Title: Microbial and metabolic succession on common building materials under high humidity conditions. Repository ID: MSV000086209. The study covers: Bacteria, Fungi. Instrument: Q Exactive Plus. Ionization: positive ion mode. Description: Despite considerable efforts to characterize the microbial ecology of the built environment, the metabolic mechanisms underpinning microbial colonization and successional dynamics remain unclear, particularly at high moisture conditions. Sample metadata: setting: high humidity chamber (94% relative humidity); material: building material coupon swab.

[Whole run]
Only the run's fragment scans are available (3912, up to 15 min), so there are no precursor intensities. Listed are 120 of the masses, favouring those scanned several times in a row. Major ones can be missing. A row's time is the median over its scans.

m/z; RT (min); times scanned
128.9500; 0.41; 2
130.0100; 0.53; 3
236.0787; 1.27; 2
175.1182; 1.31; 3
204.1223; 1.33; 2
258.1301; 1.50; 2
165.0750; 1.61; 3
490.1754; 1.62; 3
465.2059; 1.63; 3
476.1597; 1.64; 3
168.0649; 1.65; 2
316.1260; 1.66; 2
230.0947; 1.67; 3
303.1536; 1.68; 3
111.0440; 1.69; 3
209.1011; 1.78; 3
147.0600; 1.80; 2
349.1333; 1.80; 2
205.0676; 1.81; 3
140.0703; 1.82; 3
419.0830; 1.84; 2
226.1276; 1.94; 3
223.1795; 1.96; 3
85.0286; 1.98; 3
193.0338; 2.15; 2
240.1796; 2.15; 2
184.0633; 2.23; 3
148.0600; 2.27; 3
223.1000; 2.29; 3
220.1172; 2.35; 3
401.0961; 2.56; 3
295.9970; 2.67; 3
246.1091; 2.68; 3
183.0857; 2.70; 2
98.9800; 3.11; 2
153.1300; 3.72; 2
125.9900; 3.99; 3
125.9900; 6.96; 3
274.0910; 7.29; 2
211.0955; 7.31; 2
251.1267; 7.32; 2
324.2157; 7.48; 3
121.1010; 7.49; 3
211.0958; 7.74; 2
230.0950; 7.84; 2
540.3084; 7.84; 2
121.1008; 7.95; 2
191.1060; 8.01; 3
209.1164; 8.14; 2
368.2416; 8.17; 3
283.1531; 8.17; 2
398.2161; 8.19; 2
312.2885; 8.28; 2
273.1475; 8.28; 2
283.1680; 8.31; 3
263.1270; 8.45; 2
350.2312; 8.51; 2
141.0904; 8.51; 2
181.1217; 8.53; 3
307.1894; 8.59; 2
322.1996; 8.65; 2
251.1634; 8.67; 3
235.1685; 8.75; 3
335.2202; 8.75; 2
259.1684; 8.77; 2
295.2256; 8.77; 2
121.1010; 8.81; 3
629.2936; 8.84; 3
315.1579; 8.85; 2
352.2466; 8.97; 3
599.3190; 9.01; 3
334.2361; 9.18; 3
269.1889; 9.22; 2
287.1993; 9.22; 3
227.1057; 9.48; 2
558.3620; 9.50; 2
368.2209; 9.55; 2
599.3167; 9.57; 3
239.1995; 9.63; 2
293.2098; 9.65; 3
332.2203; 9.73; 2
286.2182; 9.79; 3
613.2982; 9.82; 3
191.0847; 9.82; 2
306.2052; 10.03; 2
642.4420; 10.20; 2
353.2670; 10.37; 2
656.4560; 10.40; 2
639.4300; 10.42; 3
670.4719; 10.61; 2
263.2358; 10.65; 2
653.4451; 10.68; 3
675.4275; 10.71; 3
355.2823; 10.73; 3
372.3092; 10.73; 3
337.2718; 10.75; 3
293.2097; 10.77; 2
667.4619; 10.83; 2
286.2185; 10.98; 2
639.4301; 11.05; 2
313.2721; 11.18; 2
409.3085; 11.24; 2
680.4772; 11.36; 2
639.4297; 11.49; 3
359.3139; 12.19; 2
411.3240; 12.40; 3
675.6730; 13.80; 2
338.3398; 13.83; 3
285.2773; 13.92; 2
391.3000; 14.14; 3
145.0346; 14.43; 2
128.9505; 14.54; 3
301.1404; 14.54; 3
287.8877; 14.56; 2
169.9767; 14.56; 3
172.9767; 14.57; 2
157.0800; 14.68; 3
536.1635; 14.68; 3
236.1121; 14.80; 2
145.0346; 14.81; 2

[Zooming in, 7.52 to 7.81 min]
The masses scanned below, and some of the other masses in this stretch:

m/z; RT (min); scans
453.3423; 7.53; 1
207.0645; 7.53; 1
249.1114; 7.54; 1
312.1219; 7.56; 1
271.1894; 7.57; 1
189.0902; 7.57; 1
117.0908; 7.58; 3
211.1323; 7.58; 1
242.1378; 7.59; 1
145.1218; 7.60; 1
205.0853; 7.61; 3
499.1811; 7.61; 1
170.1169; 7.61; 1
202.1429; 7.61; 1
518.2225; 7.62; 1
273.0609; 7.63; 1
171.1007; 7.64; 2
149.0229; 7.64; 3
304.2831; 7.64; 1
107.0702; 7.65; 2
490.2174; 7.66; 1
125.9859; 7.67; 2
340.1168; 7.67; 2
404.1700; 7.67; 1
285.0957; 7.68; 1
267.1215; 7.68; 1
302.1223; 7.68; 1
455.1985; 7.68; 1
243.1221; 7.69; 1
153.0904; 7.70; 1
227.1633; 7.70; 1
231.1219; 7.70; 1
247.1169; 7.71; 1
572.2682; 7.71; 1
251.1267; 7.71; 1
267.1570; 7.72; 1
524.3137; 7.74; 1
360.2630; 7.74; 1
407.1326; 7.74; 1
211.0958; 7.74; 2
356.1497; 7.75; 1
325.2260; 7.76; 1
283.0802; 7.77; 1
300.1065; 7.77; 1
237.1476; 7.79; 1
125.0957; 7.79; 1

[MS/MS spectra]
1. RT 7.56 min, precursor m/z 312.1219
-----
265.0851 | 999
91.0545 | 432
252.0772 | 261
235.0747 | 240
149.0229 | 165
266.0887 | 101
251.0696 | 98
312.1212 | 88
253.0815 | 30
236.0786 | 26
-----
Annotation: The ion is C18H18NO4+.
Peak formulas, by exact mass: 91.0545 = C7H7+; 149.0229 = C8H5O3+ (loss of C10H13NO); 235.0747 = C16H11O2+ (loss of C2H7NO2); 251.0696 = C16H11O3+ (loss of C2H7NO); 252.0772 = C16H12O3+•; 265.0851 = C17H13O3+ (loss of CH5NO); 312.1212 = precursor

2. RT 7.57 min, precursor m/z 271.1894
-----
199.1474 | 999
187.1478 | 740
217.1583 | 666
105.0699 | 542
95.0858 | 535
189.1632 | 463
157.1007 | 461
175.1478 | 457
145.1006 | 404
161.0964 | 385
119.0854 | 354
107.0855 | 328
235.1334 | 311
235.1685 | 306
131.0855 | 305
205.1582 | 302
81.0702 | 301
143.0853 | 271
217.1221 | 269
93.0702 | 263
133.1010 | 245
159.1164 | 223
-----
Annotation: Likely formula C15H26O4 ([M+H]+, ion C15H27O4+).
Peak formulas, by exact mass: 81.0702 = C6H9+ (loss of C9H18O4); 93.0702 = C7H9+ (loss of C8H18O4); 95.0858 = C7H11+ (loss of C8H16O4); 105.0699 = C8H9+; 107.0855 = C8H11+ (loss of C7H16O4); 119.0854 = C9H11+; 131.0855 = C10H11+; 133.1010 = C10H13+; 143.0853 = C11H11+; 145.1006 = C11H13+; 157.1007 = C12H13+; 159.1164 = C12H15+; 175.1478 = C13H19+; 187.1478 = C14H19+; 189.1632 = C14H21+; 199.1474 = C15H19+; 205.1582 = C14H21O+; 217.1583 = C15H21O+ (loss of 3 H2O); 235.1685 = C15H23O2+ (loss of 2 H2O)

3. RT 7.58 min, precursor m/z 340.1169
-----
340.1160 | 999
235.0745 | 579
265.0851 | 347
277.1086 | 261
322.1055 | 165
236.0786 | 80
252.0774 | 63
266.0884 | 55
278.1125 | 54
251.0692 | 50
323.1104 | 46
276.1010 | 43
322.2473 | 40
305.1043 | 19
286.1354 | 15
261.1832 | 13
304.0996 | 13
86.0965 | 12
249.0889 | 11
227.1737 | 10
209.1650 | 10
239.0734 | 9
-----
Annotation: Ion formula probably C19H18NO5+.
Peak formulas, by exact mass: 235.0745 = C16H11O2+ (loss of C3H7NO3); 251.0692 = C16H11O3+ (loss of C3H7NO2); 252.0774 = C16H12O3+•; 265.0851 = C17H13O3+ (loss of C2H5NO2); 276.1010 = C18H14NO2+ (loss of CH2O2 + H2O); 277.1086 = C18H15NO2+•; 340.1160 = precursor

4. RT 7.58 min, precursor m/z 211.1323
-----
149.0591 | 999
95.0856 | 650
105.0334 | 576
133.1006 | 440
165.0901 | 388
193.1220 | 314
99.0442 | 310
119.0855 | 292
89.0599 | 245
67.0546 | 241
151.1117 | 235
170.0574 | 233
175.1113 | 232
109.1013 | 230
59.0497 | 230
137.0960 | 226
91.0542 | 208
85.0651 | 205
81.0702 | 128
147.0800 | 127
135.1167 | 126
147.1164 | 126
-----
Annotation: The ion is C12H19O3+.
Peak formulas, by exact mass: 59.0497 = C3H7O+ (loss of C9H12O2); 67.0546 = C5H7+ (loss of C7H12O3); 81.0702 = C6H9+ (loss of C6H10O3); 85.0651 = C5H9O+ (loss of C7H10O2); 91.0542 = C7H7+ (loss of C5H12O3); 95.0856 = C7H11+ (loss of C5H8O3); 99.0442 = C5H7O2+ (loss of C7H12O); 105.0334 = C7H5O+; 109.1013 = C8H13+ (loss of C4H6O3); 119.0855 = C9H11+ (loss of C3H8O3); 133.1006 = C10H13+ (loss of C2H6O3); 135.1167 = C10H15+ (loss of C2H4O3); 137.0960 = C9H13O+ (loss of C3H6O2); 147.0800 = C10H11O+; 147.1164 = C11H15+ (loss of CH2O2 + H2O); 149.0591 = C9H9O2+; 151.1117 = C10H15O+ (loss of C2H4O2); 165.0901 = C10H13O2+ (loss of C2H6O); 175.1113 = C12H15O+ (loss of 2 H2O); 193.1220 = C12H17O2+ (loss of H2O)

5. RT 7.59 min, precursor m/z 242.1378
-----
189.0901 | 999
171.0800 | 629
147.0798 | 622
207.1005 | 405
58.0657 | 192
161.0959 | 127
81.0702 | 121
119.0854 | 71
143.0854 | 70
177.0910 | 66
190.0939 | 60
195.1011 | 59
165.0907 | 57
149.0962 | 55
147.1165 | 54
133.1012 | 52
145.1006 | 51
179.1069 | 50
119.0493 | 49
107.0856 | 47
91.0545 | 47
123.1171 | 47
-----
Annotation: Likely formula C12H16O4 ([M+NH4]+, ion C12H20NO4+).
Peak formulas, by exact mass: 81.0702 = C6H9+ (loss of C6H11NO4); 91.0545 = C7H7+ (loss of C5H13NO4); 107.0856 = C8H11+ (loss of C4H9NO4); 119.0493 = C8H7O+; 119.0854 = C9H11+ (loss of C3H9NO4); 123.1171 = C9H15+ (loss of C3H5NO4); 133.1012 = C10H13+ (loss of C2H7NO4); 143.0854 = C11H11+; 145.1006 = C11H13+; 147.0798 = C10H11O+; 147.1165 = C11H15+ (loss of CH5NO4); 149.0962 = C10H13O+ (loss of C2H7NO3); 161.0959 = C11H13O+; 165.0907 = C10H13O2+ (loss of C2H7NO2); 171.0800 = C12H11O+; 177.0910 = C11H13O2+; 179.1069 = C11H15O2+ (loss of CH5NO2); 189.0901 = C12H13O2+ (loss of 2 H2O + NH3); 195.1011 = C11H15O3+ (loss of CH5NO); 207.1005 = C12H15O3+ (loss of H2O + NH3)
Structure candidates for C12H16O4 [M+NH4]+, most likely first: 3-hydroxy-5-[2-(hydroxymethyl)phenyl]pentanoic acid, O=C(O)CC(O)CCc1ccccc1CO, p=0.11; other, p=0.89

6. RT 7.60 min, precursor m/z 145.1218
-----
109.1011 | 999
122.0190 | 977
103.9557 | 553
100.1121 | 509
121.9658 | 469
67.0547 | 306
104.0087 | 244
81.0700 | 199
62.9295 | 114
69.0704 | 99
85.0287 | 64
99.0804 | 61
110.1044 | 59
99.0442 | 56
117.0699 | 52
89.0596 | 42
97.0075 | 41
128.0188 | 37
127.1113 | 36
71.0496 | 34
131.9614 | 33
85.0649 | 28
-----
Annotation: Likely formula C8H16O2 ([M+H]+, ion C8H17O2+). Some main peaks are unassigned, so the spectrum may be mixed.

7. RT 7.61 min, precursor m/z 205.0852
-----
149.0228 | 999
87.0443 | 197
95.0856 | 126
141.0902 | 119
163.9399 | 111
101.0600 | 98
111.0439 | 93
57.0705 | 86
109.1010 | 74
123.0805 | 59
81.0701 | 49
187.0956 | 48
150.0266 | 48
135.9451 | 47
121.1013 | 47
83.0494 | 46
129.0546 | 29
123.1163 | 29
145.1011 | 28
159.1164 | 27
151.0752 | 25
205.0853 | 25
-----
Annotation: Tentatively Monobutyl phthalate, CCCCOC(=O)c1ccccc1C(=O)O (C12H14O4, [M+H-H2O]+).
Peak formulas, by exact mass: 57.0705 = C4H9+ (loss of C8H4O3); 81.0701 = C6H9+ (loss of C6H4O3); 83.0494 = C5H7O+ (loss of C7H6O2); 87.0443 = C4H7O2+ (loss of C8H6O); 101.0600 = C5H9O2+ (loss of C7H4O); 111.0439 = C6H7O2+ (loss of C6H6O); 121.1013 = C9H13+ (loss of C3O3); 123.0805 = C8H11O+ (loss of C4H2O2); 149.0228 = C8H5O3+ (loss of C4H8); 205.0853 = precursor
Structure candidates for C12H14O4 [M+H-H2O]+, most likely first: Monobutyl phthalate, CCCCOC(=O)c1ccccc1C(=O)O, p=0.60; other, p=0.40

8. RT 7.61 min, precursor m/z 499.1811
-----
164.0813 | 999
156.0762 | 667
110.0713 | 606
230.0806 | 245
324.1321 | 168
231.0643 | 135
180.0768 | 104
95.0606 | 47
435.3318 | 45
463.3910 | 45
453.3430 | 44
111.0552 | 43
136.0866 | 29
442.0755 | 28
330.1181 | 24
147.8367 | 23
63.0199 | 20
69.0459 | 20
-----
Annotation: Low-mass fragments fit 156.0762 C6H10N3O2+, 110.0713 C5H8N3+. Commonly read as 110.0713 (histidine immonium), though other structures fit. No confident formula. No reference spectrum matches.

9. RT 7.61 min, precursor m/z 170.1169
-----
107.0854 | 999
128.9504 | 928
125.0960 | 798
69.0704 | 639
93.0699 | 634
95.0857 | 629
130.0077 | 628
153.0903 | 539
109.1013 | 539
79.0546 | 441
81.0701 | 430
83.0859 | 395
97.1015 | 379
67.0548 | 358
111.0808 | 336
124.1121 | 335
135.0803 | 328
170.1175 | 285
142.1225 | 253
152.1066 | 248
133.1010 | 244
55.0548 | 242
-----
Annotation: Likely formula C9H15NO2 ([M+H]+, ion C9H16NO2+).
Peak formulas, by exact mass: 55.0548 = C4H7+ (loss of C5H9NO2); 67.0548 = C5H7+ (loss of C4H9NO2); 69.0704 = C5H9+ (loss of C4H7NO2); 79.0546 = C6H7+ (loss of C3H9NO2); 81.0701 = C6H9+ (loss of C3H7NO2); 83.0859 = C6H11+ (loss of C3H5NO2); 93.0699 = C7H9+ (loss of C2H7NO2); 95.0857 = C7H11+ (loss of C2H5NO2); 97.1015 = C7H13+ (loss of C2H3NO2); 107.0854 = C8H11+ (loss of CH5NO2); 109.1013 = C8H13+ (loss of CH3NO2); 111.0808 = C7H11O+ (loss of C2H5NO); 124.1121 = C8H14N+ (loss of CH2O2); 125.0960 = C8H13O+ (loss of CH3NO); 135.0803 = C9H11O+ (loss of H2O + NH3); 142.1225 = C8H16NO+ (loss of CO); 152.1066 = C9H14NO+ (loss of H2O); 153.0903 = C9H13O2+ (loss of NH3); 170.1175 = precursor

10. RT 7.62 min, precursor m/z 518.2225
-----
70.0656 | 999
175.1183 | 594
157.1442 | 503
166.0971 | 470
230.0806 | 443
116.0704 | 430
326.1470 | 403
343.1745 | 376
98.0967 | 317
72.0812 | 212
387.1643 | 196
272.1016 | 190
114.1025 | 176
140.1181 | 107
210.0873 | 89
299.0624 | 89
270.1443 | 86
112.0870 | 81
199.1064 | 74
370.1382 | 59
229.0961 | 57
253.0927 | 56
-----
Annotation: Low-mass fragments fit 166.0971 C8H12N3O+, 157.1442 C7H17N4+, 140.1181 C7H14N3+, 116.0704 C5H10NO2+, 114.1025 C5H12N3+, 112.0870 C5H10N3+, 98.0967 C6H12N+, 72.0812 C4H10N+, 70.0656 C4H8N+. Commonly read as 70.0656 (proline immonium), though other structures fit. Candidate ion formulas, none certain: C24H32N5O8+ 0.08. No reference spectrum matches.

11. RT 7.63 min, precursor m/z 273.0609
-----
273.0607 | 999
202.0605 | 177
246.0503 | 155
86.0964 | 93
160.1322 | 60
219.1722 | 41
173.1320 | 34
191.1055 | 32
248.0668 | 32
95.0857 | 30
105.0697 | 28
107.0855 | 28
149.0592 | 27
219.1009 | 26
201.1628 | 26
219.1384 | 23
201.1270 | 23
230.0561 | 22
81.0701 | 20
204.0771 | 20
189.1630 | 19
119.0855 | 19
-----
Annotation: Neutral losses: HCN to 246.0503, HNCO to 230.0561. Low-mass fragments fit 81.0701 C6H9+. No confident formula. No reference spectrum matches.

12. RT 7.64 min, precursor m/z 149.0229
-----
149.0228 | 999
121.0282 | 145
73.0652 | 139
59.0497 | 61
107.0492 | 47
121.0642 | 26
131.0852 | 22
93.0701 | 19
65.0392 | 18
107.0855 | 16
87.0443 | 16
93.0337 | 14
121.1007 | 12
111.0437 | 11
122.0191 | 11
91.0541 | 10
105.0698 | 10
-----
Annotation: The ion is C8H5O3+. A better scan would help confirm this.

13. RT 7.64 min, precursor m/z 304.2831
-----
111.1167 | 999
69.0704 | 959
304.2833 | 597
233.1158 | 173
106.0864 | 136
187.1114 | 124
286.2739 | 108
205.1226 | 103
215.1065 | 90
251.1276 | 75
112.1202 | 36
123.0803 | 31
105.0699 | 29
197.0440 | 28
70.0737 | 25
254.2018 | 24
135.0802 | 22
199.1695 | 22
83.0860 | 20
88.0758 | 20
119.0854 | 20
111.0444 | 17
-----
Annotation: Likely formula C17H34O3 ([M+NH4]+, ion C17H38NO3+).
Peak formulas, by exact mass: 69.0704 = C5H9+; 111.1167 = C8H15+; 286.2739 = C17H36NO2+ (loss of H2O); 304.2833 = precursor

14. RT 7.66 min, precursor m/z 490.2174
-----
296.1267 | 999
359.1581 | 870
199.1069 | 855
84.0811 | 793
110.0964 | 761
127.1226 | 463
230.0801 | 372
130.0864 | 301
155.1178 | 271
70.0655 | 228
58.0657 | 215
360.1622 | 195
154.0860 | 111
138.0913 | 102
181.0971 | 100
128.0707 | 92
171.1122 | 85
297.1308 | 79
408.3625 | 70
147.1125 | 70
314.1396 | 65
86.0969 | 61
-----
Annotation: Low-mass fragments fit 155.1178 C8H15N2O+, 154.0860 C8H12NO2+, 147.1125 C6H15N2O2+, 138.0913 C8H12NO+, 130.0864 C6H12NO2+, 128.0707 C6H10NO2+, 127.1226 C7H15N2+, 110.0964 C7H12N+, 86.0969 C5H12N+, 84.0811 C5H10N+, 70.0655 C4H8N+, 58.0657 C3H8N+. Commonly read as 84.0811 (lysine or pipecolate immonium), 70.0655 (proline immonium), though other structures fit. Candidate ion formulas, none certain: C25H36N3O3S2+ 0.09. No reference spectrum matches.

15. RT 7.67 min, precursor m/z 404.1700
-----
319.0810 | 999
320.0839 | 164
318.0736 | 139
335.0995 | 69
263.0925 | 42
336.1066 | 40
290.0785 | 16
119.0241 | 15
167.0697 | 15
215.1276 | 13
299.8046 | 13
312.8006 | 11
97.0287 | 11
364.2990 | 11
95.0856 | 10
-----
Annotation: Candidate ion formulas, none certain: C21H26NO7+ 0.18. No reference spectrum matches.

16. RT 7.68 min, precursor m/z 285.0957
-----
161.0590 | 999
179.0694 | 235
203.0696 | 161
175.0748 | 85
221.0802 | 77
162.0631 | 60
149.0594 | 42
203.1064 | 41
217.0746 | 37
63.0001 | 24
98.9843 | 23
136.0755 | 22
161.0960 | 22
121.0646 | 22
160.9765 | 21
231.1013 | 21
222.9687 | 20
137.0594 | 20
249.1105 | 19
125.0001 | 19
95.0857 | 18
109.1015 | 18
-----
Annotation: The ion is C13H17O7+.
Peak formulas, by exact mass: 149.0594 = C9H9O2+ (loss of C4H8O5); 161.0590 = C10H9O2+ (loss of C3H8O5); 175.0748 = C11H11O2+ (loss of C2H6O5); 179.0694 = C10H11O3+ (loss of C3H6O4); 203.0696 = C12H11O3+; 221.0802 = C12H13O4+ (loss of CH2O2 + H2O)

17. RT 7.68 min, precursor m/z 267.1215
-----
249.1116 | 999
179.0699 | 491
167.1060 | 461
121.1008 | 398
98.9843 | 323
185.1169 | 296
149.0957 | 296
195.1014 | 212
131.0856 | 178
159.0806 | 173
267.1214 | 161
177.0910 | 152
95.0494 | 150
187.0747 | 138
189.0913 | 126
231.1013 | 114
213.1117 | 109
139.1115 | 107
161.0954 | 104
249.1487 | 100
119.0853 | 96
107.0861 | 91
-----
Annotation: The ion is C14H19O5+.
Peak formulas, by exact mass: 95.0494 = C6H7O+ (loss of C8H12O4); 107.0861 = C8H11+ (loss of C6H8O5); 119.0853 = C9H11+ (loss of C5H8O5); 121.1008 = C9H13+ (loss of C5H6O5); 131.0856 = C10H11+ (loss of C4H8O5); 139.1115 = C9H15O+ (loss of C5H4O4); 149.0957 = C10H13O+ (loss of C4H6O4); 159.0806 = C11H11O+ (loss of C3H8O4); 161.0954 = C11H13O+ (loss of C3H6O4); 167.1060 = C10H15O2+ (loss of C4H4O3); 177.0910 = C11H13O2+ (loss of C3H6O3); 179.0699 = C10H11O3+ (loss of C4H8O2); 185.1169 = C10H17O3+ (loss of C4H2O2); 187.0747 = C12H11O2+; 189.0913 = C12H13O2+ (loss of C2H6O3); 195.1014 = C11H15O3+ (loss of C3H4O2); 213.1117 = C11H17O4+ (loss of C3H2O); 231.1013 = C14H15O3+ (loss of 2 H2O); 249.1116 = C14H17O4+ (loss of H2O); 267.1214 = precursor

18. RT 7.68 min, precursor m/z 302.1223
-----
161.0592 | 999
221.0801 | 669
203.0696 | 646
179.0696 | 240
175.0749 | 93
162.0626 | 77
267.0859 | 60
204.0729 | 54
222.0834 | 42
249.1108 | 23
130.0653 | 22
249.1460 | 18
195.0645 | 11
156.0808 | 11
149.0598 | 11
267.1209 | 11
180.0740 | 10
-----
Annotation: The ion is C13H20NO7+.
Peak formulas, by exact mass: 161.0592 = C10H9O2+; 175.0749 = C11H11O2+; 179.0696 = C10H11O3+ (loss of C3H9NO4); 203.0696 = C12H11O3+; 221.0801 = C12H13O4+; 267.0859 = C13H15O6+ (loss of H2O + NH3)

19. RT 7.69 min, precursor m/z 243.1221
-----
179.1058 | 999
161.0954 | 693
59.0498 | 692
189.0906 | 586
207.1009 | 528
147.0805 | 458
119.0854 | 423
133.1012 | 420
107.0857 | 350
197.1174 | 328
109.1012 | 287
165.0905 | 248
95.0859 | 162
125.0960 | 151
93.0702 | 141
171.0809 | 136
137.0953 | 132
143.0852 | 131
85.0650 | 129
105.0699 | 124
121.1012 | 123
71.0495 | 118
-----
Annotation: Likely formula C12H18O5 ([M+H]+, ion C12H19O5+).
Peak formulas, by exact mass: 59.0498 = C3H7O+ (loss of C9H12O4); 71.0495 = C4H7O+ (loss of C8H12O4); 85.0650 = C5H9O+ (loss of C7H10O4); 93.0702 = C7H9+ (loss of C5H10O5); 95.0859 = C7H11+ (loss of C5H8O5); 105.0699 = C8H9+ (loss of C4H10O5); 107.0857 = C8H11+ (loss of C4H8O5); 109.1012 = C8H13+ (loss of C4H6O5); 119.0854 = C9H11+ (loss of C3H8O5); 121.1012 = C9H13+ (loss of C3H6O5); 125.0960 = C8H13O+ (loss of C4H6O4); 133.1012 = C10H13+ (loss of C2H6O5); 137.0953 = C9H13O+ (loss of C3H6O4); 143.0852 = C11H11+; 147.0805 = C10H11O+; 161.0954 = C11H13O+; 165.0905 = C10H13O2+ (loss of C2H6O3); 171.0809 = C12H11O+; 179.1058 = C11H15O2+ (loss of CH2O2 + H2O); 189.0906 = C12H13O2+ (loss of 3 H2O); 197.1174 = C11H17O3+ (loss of CH2O2); 207.1009 = C12H15O3+ (loss of 2 H2O)

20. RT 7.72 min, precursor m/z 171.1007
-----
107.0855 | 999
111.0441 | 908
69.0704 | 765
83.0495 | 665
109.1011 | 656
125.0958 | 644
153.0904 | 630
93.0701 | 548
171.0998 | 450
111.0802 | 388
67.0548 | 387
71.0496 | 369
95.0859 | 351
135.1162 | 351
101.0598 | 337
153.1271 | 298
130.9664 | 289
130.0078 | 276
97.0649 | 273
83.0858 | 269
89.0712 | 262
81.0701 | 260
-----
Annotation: Likely formula C9H14O3 ([M+H]+, ion C9H15O3+).
Peak formulas, by exact mass: 67.0548 = C5H7+ (loss of C4H8O3); 69.0704 = C5H9+ (loss of C4H6O3); 71.0496 = C4H7O+ (loss of C5H8O2); 81.0701 = C6H9+ (loss of C3H6O3); 83.0495 = C5H7O+ (loss of C4H8O2); 83.0858 = C6H11+ (loss of C3H4O3); 93.0701 = C7H9+ (loss of C2H6O3); 95.0859 = C7H11+ (loss of C2H4O3); 97.0649 = C6H9O+ (loss of C3H6O2); 101.0598 = C5H9O2+ (loss of C4H6O); 107.0855 = C8H11+ (loss of CH2O2 + H2O); 109.1011 = C8H13+ (loss of CH2O3); 111.0441 = C6H7O2+ (loss of C3H8O); 111.0802 = C7H11O+ (loss of C2H4O2); 125.0958 = C8H13O+ (loss of CH2O2); 153.0904 = C9H13O2+ (loss of H2O); 171.0998 = precursor
Structure candidates for C9H14O3 [M+H]+, most likely first: 4-hydroxybut-2-enyl 2-methylbut-2-enoate, CC=C(C)C(=O)OCC=CCO, p=0.19; Myrotheciumone A, CC1C2CC(=O)OC2CC1(C)O, p=0.05; other, p=0.76

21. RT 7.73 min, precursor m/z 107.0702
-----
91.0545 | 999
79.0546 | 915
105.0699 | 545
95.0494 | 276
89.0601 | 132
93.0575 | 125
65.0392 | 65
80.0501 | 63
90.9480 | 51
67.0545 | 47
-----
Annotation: The ion is C4H11O3+. A better scan would help confirm this. Some main peaks are unassigned, so the spectrum may be mixed.

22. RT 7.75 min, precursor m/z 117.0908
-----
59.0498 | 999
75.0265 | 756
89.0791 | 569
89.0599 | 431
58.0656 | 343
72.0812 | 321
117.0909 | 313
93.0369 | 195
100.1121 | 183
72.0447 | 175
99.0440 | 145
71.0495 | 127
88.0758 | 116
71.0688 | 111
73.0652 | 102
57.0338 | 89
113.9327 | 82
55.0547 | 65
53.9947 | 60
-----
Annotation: The ion is C6H13O2+. Some main peaks are unassigned, so the spectrum may be mixed.

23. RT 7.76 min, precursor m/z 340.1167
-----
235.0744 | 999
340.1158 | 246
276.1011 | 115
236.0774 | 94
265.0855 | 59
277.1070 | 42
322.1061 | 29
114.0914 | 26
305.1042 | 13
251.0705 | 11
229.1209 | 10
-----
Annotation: The ion is C19H18NO5+.
Peak formulas, by exact mass: 235.0744 = C16H11O2+ (loss of C3H7NO3); 265.0855 = C17H13O3+ (loss of C2H5NO2); 276.1011 = C18H14NO2+ (loss of CH2O2 + H2O); 340.1158 = precursor

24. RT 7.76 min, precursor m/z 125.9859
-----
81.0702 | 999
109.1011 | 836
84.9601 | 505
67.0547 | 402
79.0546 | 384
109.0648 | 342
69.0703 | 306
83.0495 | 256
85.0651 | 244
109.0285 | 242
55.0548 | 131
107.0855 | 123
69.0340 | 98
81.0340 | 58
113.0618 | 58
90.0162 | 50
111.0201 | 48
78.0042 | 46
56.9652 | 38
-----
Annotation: Probably not a sample metabolite as such: calcium adduct ion, CaC3H4NO2+. A better scan would help confirm this.

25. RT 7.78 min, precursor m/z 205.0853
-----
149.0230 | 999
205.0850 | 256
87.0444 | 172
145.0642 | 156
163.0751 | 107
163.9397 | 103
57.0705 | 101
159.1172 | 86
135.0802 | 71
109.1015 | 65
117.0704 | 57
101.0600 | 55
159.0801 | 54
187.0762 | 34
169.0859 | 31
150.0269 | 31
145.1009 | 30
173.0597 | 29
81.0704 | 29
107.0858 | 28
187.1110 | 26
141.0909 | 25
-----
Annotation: The ion is C12H13O3+.
Peak formulas, by exact mass: 57.0705 = C4H9+ (loss of C8H4O3); 87.0444 = C4H7O2+ (loss of C8H6O); 101.0600 = C5H9O2+ (loss of C7H4O); 117.0704 = C9H9+ (loss of C3H4O3); 135.0802 = C9H11O+ (loss of C3H2O2); 145.0642 = C10H9O+ (loss of C2H4O2); 149.0230 = C8H5O3+ (loss of C4H8); 159.0801 = C11H11O+ (loss of CH2O2); 163.0751 = C10H11O2+ (loss of C2H2O); 205.0850 = precursor

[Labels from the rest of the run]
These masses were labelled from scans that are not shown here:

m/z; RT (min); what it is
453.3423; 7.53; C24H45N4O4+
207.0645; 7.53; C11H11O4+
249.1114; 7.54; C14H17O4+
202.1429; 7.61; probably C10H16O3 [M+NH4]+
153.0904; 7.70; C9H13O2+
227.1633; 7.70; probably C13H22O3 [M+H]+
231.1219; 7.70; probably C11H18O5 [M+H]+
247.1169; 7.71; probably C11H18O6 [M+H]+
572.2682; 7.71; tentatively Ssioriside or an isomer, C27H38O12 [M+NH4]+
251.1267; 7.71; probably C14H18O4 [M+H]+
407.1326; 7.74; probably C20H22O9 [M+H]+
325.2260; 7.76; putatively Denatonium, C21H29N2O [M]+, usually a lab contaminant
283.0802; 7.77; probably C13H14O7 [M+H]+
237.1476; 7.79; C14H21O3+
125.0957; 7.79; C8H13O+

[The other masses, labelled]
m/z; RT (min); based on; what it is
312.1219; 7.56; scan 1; C18H18NO4+
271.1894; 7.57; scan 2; probably C15H26O4 [M+H]+
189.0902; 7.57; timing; probably [M+H-2H2O]+ of the molecule that gives 242.1378 (C12H16O4)
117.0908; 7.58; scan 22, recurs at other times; probably C6H13O2+ (the spectrum may be mixed) (perhaps background, or a peak's tail)
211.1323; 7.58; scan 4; C12H19O3+
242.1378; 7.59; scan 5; probably C12H16O4 [M+NH4]+
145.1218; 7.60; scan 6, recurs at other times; probably C8H16O2 [M+H]+ (the spectrum may be mixed) (perhaps background, or a peak's tail)
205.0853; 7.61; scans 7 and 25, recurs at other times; tentatively Monobutyl phthalate, C12H14O4 [M+H-H2O]+, usually a lab contaminant (perhaps background, or a peak's tail)
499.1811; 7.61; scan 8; unknown
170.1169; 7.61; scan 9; probably C9H15NO2 [M+H]+
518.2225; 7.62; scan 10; unknown
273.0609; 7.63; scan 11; unknown
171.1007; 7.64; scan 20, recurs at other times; probably C9H14O3 [M+H]+ (perhaps background, or a peak's tail)
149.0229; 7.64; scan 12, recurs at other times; probably C8H5O3+ (perhaps background, or a peak's tail)
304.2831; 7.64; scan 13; probably C17H34O3 [M+NH4]+
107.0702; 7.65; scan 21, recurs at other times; probably C4H11O3+ (the spectrum may be mixed) (perhaps background, or a peak's tail)
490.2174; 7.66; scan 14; unknown
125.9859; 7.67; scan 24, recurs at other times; probably a calcium adduct ion (perhaps background, or a peak's tail)
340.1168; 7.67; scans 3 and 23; tentatively C19H18NO5+
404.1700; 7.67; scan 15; unknown
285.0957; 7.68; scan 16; C13H17O7+
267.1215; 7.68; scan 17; C14H19O5+
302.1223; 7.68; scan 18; C13H20NO7+
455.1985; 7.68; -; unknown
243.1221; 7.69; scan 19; probably C12H18O5 [M+H]+
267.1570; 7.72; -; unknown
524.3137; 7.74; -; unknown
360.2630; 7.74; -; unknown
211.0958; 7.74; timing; probably [M+H-2H2O]+ of the molecule that gives 247.1169 (C11H18O6)
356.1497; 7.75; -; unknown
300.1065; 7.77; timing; probably [M+NH4]+ of the molecule that gives 283.0802 (C13H14O7)

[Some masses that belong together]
- At 7.59 min, 2 masses probably come from one molecule, C12H16O4: 242.1378 [M+NH4]+ and 189.0902 [M+H-2H2O]+.
- At 7.71 min, 2 masses probably come from one molecule, C11H18O6: 247.1169 [M+H]+ and 211.0958 [M+H-2H2O]+.
- At 7.77 min, 2 masses probably come from one molecule, C13H14O7: 283.0802 [M+H]+ and 300.1065 [M+NH4]+.